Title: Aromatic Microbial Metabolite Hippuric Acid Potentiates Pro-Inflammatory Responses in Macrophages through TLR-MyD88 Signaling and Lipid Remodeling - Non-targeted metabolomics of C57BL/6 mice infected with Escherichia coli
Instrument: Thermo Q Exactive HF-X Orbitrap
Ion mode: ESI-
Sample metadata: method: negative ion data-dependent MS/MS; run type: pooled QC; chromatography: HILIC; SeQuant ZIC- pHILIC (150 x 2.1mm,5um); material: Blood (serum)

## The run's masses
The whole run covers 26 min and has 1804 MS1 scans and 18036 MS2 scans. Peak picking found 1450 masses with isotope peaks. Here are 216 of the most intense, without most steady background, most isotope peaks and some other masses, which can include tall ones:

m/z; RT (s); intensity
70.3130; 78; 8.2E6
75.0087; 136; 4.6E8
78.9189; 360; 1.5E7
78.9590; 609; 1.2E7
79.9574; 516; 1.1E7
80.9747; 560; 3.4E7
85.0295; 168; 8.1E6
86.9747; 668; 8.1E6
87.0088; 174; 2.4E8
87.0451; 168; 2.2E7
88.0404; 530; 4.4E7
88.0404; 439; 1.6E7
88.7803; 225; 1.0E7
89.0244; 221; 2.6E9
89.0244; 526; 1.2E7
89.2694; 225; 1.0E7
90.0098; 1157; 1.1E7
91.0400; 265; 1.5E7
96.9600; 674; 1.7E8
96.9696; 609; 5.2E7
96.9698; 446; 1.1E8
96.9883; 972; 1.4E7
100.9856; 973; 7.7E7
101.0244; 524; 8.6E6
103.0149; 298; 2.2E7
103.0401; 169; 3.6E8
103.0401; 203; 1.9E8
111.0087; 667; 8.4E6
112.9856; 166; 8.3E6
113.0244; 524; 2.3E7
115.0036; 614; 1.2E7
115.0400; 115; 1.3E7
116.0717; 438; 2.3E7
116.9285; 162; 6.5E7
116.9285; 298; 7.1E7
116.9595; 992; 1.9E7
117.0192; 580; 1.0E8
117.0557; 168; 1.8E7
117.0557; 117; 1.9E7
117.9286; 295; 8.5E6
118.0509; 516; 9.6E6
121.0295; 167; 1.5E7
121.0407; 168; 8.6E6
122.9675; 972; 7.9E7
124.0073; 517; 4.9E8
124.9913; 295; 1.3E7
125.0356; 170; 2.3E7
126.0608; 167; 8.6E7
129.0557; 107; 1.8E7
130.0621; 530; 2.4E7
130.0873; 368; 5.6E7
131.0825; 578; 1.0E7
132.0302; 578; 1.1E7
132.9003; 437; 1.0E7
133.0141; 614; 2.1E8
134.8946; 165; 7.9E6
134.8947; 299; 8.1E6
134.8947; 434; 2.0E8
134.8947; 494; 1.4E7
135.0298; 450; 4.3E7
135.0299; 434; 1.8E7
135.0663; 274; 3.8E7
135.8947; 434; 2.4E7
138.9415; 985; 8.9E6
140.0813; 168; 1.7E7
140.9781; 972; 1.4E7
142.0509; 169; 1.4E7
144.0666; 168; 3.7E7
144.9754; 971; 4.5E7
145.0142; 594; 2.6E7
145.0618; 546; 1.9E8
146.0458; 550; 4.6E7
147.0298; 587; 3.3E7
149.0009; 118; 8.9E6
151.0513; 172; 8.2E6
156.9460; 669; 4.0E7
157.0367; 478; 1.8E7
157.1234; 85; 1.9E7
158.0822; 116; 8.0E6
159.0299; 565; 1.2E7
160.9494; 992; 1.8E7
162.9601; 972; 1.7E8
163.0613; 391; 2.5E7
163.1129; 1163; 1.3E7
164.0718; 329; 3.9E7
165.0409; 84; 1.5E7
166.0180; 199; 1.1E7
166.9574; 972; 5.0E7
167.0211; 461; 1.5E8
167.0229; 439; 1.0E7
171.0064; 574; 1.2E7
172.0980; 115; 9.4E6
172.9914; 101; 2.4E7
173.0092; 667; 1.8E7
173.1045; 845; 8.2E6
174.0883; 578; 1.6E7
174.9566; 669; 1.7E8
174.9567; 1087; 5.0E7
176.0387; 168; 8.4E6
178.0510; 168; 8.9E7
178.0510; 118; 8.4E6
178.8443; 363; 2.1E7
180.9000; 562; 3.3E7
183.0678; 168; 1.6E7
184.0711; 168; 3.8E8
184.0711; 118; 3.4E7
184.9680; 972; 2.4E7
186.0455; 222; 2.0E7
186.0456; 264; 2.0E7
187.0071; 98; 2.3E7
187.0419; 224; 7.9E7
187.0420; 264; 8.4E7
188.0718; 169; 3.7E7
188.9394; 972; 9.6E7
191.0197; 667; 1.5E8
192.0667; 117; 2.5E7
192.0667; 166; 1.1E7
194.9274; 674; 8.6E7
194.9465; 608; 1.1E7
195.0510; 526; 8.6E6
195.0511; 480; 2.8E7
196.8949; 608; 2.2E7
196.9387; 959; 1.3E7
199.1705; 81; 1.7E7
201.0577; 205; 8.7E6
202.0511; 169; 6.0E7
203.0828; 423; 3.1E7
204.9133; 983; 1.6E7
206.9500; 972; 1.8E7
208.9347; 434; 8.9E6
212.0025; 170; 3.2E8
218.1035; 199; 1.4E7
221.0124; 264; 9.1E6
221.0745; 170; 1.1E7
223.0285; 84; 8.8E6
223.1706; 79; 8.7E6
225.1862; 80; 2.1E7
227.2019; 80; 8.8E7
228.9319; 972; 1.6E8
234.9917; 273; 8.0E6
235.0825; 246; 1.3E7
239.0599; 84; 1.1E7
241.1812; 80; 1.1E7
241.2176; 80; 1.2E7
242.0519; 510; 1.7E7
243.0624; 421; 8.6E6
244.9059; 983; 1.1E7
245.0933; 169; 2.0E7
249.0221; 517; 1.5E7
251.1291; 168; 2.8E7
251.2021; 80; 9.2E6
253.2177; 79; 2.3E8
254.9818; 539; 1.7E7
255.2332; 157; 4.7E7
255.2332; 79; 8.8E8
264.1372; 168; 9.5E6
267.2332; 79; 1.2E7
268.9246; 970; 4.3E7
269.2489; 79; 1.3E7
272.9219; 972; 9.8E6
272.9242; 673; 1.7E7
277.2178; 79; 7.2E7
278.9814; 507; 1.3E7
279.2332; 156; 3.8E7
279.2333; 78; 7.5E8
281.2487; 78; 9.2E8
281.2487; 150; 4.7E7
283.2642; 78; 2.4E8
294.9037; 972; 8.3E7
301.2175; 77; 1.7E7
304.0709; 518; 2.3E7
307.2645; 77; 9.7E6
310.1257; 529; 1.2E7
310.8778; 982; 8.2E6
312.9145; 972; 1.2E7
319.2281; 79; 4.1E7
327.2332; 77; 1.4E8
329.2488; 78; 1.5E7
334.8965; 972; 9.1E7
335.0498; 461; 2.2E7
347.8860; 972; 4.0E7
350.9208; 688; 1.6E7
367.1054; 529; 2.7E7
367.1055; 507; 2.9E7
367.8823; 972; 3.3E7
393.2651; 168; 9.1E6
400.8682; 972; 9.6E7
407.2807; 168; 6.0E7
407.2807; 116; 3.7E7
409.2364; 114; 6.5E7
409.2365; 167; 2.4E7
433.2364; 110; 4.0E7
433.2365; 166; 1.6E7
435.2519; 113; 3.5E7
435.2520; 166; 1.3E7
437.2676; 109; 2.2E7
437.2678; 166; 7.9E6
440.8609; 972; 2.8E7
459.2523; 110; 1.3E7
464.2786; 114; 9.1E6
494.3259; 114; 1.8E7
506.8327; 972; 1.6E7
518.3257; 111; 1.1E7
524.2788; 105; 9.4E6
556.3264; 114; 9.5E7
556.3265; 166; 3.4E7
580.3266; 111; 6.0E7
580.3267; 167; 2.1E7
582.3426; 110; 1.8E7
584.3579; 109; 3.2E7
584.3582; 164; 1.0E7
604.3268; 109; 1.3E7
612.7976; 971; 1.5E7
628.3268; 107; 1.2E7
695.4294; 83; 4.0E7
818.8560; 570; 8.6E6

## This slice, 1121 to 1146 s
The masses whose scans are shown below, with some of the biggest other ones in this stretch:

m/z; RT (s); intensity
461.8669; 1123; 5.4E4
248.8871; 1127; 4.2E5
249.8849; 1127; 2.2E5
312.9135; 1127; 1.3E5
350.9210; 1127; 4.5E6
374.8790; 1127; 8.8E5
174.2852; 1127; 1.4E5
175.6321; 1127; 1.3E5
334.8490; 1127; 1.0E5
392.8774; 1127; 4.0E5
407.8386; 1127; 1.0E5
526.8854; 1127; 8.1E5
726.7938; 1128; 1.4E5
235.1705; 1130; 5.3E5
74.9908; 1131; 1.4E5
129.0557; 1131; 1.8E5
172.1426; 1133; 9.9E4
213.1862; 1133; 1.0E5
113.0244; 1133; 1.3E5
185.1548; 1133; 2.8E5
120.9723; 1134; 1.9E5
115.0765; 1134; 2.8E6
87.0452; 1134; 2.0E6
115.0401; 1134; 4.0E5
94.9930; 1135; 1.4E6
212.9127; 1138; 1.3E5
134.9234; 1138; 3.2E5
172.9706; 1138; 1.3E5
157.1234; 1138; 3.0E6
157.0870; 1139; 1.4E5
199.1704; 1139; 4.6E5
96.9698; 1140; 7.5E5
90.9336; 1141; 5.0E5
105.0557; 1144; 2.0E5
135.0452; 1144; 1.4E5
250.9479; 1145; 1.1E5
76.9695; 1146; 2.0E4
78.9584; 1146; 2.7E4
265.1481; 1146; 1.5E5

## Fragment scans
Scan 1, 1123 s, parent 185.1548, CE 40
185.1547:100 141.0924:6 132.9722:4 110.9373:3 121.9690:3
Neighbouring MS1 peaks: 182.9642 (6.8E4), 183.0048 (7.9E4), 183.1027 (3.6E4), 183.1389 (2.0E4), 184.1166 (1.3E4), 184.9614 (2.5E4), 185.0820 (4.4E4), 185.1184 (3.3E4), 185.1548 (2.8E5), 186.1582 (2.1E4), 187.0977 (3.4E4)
Likely formula C11H22O2 ([M-H]-, ion C11H21O2-).

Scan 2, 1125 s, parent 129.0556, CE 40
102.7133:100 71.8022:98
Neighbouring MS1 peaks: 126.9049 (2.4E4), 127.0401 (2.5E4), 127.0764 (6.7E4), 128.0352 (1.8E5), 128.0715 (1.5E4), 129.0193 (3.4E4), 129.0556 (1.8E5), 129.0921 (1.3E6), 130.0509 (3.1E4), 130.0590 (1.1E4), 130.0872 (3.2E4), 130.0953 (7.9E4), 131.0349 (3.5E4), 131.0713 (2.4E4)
Ion formula C6H9O3-; adduct and structure open. This scan alone may not settle the call. The spectrum may be mixed.

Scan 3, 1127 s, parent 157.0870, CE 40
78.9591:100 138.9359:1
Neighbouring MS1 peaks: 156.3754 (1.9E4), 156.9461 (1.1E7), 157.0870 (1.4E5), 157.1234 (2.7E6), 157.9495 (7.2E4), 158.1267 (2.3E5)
Tentative composition C8H13O3-. This scan alone may not settle the call. Some main peaks are unassigned, so the spectrum may be mixed. The spectrum may be mixed.

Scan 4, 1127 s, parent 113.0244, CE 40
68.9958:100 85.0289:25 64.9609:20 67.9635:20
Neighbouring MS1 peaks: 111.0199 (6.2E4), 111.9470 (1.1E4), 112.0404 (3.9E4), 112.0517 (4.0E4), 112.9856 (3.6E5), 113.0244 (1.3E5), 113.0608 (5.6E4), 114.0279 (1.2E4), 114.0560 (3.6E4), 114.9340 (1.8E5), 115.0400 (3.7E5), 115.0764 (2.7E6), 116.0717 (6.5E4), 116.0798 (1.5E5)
Likely formula C5H6O3 ([M-H]-, ion C5H5O3-). Some main peaks are unassigned, so the spectrum may be mixed. The spectrum may be mixed.

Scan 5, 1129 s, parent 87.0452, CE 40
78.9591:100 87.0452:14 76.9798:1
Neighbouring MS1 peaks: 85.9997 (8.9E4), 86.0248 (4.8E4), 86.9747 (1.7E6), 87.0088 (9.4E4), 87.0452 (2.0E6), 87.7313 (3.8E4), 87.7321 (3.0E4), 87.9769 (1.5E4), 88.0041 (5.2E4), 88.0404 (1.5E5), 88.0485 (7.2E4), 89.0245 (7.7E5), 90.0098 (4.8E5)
Tentative composition C4H7O2-. Some main peaks are unassigned, so the spectrum may be mixed.

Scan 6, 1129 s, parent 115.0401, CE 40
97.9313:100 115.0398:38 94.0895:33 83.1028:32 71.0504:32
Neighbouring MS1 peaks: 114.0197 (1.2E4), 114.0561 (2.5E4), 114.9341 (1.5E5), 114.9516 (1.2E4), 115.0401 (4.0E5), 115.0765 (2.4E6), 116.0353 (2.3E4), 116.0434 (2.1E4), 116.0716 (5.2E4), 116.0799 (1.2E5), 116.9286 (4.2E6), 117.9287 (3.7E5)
Likely formula C5H8O3 ([M-H]-, ion C5H7O3-). The spectrum may be mixed.

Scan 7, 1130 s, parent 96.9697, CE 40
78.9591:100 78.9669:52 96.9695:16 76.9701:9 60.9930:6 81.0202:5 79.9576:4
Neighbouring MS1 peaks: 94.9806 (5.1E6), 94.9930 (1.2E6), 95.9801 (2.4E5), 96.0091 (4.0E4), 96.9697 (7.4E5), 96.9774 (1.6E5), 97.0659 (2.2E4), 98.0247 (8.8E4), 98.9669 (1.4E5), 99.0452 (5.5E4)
Reads as inorganic or metal-containing ion. Estimated probability 0.80.

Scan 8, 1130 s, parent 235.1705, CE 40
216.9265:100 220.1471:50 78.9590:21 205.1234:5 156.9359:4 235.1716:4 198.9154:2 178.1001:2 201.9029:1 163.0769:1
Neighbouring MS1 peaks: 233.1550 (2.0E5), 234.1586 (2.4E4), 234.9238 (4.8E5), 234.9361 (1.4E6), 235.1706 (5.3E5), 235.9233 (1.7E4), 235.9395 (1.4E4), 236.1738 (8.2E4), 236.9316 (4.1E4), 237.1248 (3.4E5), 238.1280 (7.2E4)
Ion formula C15H23O2-; adduct and structure open. Some main peaks are unassigned, so the spectrum may be mixed. The spectrum may be mixed.

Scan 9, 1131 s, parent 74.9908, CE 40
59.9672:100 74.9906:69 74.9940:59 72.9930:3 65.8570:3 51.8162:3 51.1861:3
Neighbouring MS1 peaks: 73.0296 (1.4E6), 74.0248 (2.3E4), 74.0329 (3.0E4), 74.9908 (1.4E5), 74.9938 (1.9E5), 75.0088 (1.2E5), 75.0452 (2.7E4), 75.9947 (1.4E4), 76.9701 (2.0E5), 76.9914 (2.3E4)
Tentatively Thioacetic acid, CC(=O)S (C2H4OS, [M-H]-). This scan alone may not settle the call. Estimated probability 0.69. The spectrum may be mixed.
Structure candidates for C2H4OS [M-H]-, most likely first:
  Thioacetic acid, CC(=O)S (69%)
  none of these (31%)

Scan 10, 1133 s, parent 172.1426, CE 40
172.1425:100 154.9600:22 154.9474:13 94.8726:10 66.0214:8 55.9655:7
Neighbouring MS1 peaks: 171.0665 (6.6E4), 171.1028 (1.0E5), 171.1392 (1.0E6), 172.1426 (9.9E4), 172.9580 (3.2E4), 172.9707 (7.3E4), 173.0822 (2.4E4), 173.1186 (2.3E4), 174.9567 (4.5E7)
Tentative composition C10H19O2-. What was isolated is the M+1 isotope of that ion.

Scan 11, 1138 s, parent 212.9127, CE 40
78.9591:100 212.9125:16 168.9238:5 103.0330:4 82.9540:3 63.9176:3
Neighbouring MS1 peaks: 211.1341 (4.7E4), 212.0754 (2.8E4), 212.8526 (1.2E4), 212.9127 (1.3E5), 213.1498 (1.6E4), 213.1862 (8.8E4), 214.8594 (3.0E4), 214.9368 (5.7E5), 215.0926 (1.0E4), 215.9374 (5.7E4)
Reads as inorganic or metal-containing ion. Estimated probability 0.65.

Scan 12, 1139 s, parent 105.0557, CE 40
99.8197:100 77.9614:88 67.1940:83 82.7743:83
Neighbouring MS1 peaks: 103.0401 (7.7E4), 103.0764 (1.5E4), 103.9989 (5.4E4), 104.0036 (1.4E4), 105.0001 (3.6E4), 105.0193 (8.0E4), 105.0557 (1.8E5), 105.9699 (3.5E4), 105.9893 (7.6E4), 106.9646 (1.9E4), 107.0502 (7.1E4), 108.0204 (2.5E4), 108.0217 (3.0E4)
Tentative composition C4H9O3-. Another ion of the same compound would help confirm this. Some main peaks are unassigned, so the spectrum may be mixed.

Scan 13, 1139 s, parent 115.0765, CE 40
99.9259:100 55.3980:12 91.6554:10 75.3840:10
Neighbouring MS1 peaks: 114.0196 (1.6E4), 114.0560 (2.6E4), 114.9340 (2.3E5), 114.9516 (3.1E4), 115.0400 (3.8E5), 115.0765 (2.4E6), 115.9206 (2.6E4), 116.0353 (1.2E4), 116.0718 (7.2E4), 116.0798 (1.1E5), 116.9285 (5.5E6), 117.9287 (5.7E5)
Ion formula C6H11O2-; adduct and structure open. This scan alone may not settle the call. Some main peaks are unassigned, so the spectrum may be mixed.

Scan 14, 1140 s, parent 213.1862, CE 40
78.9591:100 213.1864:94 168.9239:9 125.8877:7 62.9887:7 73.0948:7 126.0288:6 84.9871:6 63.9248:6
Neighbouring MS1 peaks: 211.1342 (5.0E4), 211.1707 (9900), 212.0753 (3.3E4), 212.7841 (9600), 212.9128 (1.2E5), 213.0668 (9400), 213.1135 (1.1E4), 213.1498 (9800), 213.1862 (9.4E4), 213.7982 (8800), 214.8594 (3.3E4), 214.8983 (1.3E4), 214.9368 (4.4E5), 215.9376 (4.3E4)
Tentative composition C13H25O2-. The spectrum may be mixed.

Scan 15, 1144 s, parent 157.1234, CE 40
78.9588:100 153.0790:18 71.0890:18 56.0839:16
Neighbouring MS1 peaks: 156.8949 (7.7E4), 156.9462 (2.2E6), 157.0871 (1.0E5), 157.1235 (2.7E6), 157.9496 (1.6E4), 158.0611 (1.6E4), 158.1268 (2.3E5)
Ion formula C9H17O2-; adduct and structure open. Some main peaks are unassigned, so the spectrum may be mixed.

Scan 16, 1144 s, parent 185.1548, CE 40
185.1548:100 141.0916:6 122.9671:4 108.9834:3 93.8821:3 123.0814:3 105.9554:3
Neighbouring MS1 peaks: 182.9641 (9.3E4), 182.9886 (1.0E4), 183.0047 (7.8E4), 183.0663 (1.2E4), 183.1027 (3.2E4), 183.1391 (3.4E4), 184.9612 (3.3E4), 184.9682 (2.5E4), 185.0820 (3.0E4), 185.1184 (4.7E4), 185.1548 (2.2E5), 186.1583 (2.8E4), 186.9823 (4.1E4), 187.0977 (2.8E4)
Ion formula C11H21O2-; adduct and structure open.

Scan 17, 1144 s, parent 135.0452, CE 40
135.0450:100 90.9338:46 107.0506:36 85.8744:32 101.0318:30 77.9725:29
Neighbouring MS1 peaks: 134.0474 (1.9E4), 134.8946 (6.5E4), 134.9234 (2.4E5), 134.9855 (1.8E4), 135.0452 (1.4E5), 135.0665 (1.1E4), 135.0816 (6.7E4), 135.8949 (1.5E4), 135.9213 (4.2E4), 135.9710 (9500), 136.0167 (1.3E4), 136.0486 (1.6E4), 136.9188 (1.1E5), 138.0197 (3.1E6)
Likely formula C8H8O2 ([M-H]-, ion C8H7O2-). The spectrum may be mixed.

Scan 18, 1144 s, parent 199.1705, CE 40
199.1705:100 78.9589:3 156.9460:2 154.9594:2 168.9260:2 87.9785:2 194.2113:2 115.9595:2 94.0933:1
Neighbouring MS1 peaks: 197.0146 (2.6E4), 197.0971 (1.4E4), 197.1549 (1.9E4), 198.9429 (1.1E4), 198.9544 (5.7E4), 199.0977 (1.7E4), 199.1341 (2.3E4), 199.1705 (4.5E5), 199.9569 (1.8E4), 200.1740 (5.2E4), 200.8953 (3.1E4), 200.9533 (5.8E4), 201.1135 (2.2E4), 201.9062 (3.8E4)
Tentative composition C12H23O2-.

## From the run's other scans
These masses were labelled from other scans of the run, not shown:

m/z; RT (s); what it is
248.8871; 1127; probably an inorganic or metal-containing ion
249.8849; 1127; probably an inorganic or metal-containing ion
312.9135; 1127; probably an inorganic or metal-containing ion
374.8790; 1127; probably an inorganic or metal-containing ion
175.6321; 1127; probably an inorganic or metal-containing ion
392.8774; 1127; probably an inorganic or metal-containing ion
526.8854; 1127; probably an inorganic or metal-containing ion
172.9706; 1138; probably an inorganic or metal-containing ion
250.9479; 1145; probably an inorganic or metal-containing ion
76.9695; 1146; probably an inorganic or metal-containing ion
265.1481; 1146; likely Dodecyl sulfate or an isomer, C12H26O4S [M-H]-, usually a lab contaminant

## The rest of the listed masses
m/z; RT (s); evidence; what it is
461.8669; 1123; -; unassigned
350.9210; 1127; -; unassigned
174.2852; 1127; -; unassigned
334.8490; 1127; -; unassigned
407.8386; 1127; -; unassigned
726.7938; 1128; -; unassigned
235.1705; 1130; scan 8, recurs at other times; probably C15H23O2- (the spectrum may be mixed) (perhaps background, or a peak's tail)
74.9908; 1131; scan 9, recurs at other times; tentatively Thioacetic acid, C2H4OS [M-H]- (the spectrum may be mixed) (perhaps background, or a peak's tail)
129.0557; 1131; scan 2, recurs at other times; probably C6H9O3- (the spectrum may be mixed) (perhaps background, or a peak's tail)
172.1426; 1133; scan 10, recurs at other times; perhaps an isotope peak of C10H19O2- (perhaps background, or a peak's tail)
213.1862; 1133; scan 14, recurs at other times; tentatively C13H25O2- (the spectrum may be mixed) (perhaps background, or a peak's tail)
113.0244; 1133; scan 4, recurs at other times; probably C5H6O3 [M-H]- (the spectrum may be mixed) (perhaps background, or a peak's tail)
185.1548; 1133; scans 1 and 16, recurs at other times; probably C11H22O2 [M-H]- (perhaps background, or a peak's tail)
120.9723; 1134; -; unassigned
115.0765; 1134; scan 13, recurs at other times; probably C6H11O2- (the spectrum may be mixed) (perhaps background, or a peak's tail)
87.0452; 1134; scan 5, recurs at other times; tentatively C4H7O2- (the spectrum may be mixed) (perhaps background, or a peak's tail)
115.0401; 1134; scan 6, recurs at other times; probably C5H8O3 [M-H]- (the spectrum may be mixed) (perhaps background, or a peak's tail)
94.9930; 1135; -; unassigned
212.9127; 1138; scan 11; probably an inorganic or metal-containing ion
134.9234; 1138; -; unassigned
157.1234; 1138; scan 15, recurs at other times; probably C9H17O2- (the spectrum may be mixed) (perhaps background, or a peak's tail)
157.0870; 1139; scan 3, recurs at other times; tentatively C8H13O3- (the spectrum may be mixed) (perhaps background, or a peak's tail)
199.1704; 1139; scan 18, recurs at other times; tentatively C12H23O2- (perhaps background, or a peak's tail)
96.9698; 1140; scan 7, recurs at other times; probably an inorganic or metal-containing ion (perhaps background, or a peak's tail)
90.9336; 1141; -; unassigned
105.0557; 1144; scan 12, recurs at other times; tentatively C4H9O3- (the spectrum may be mixed) (perhaps background, or a peak's tail)
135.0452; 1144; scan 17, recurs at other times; probably C8H8O2 [M-H]- (the spectrum may be mixed) (perhaps background, or a peak's tail)
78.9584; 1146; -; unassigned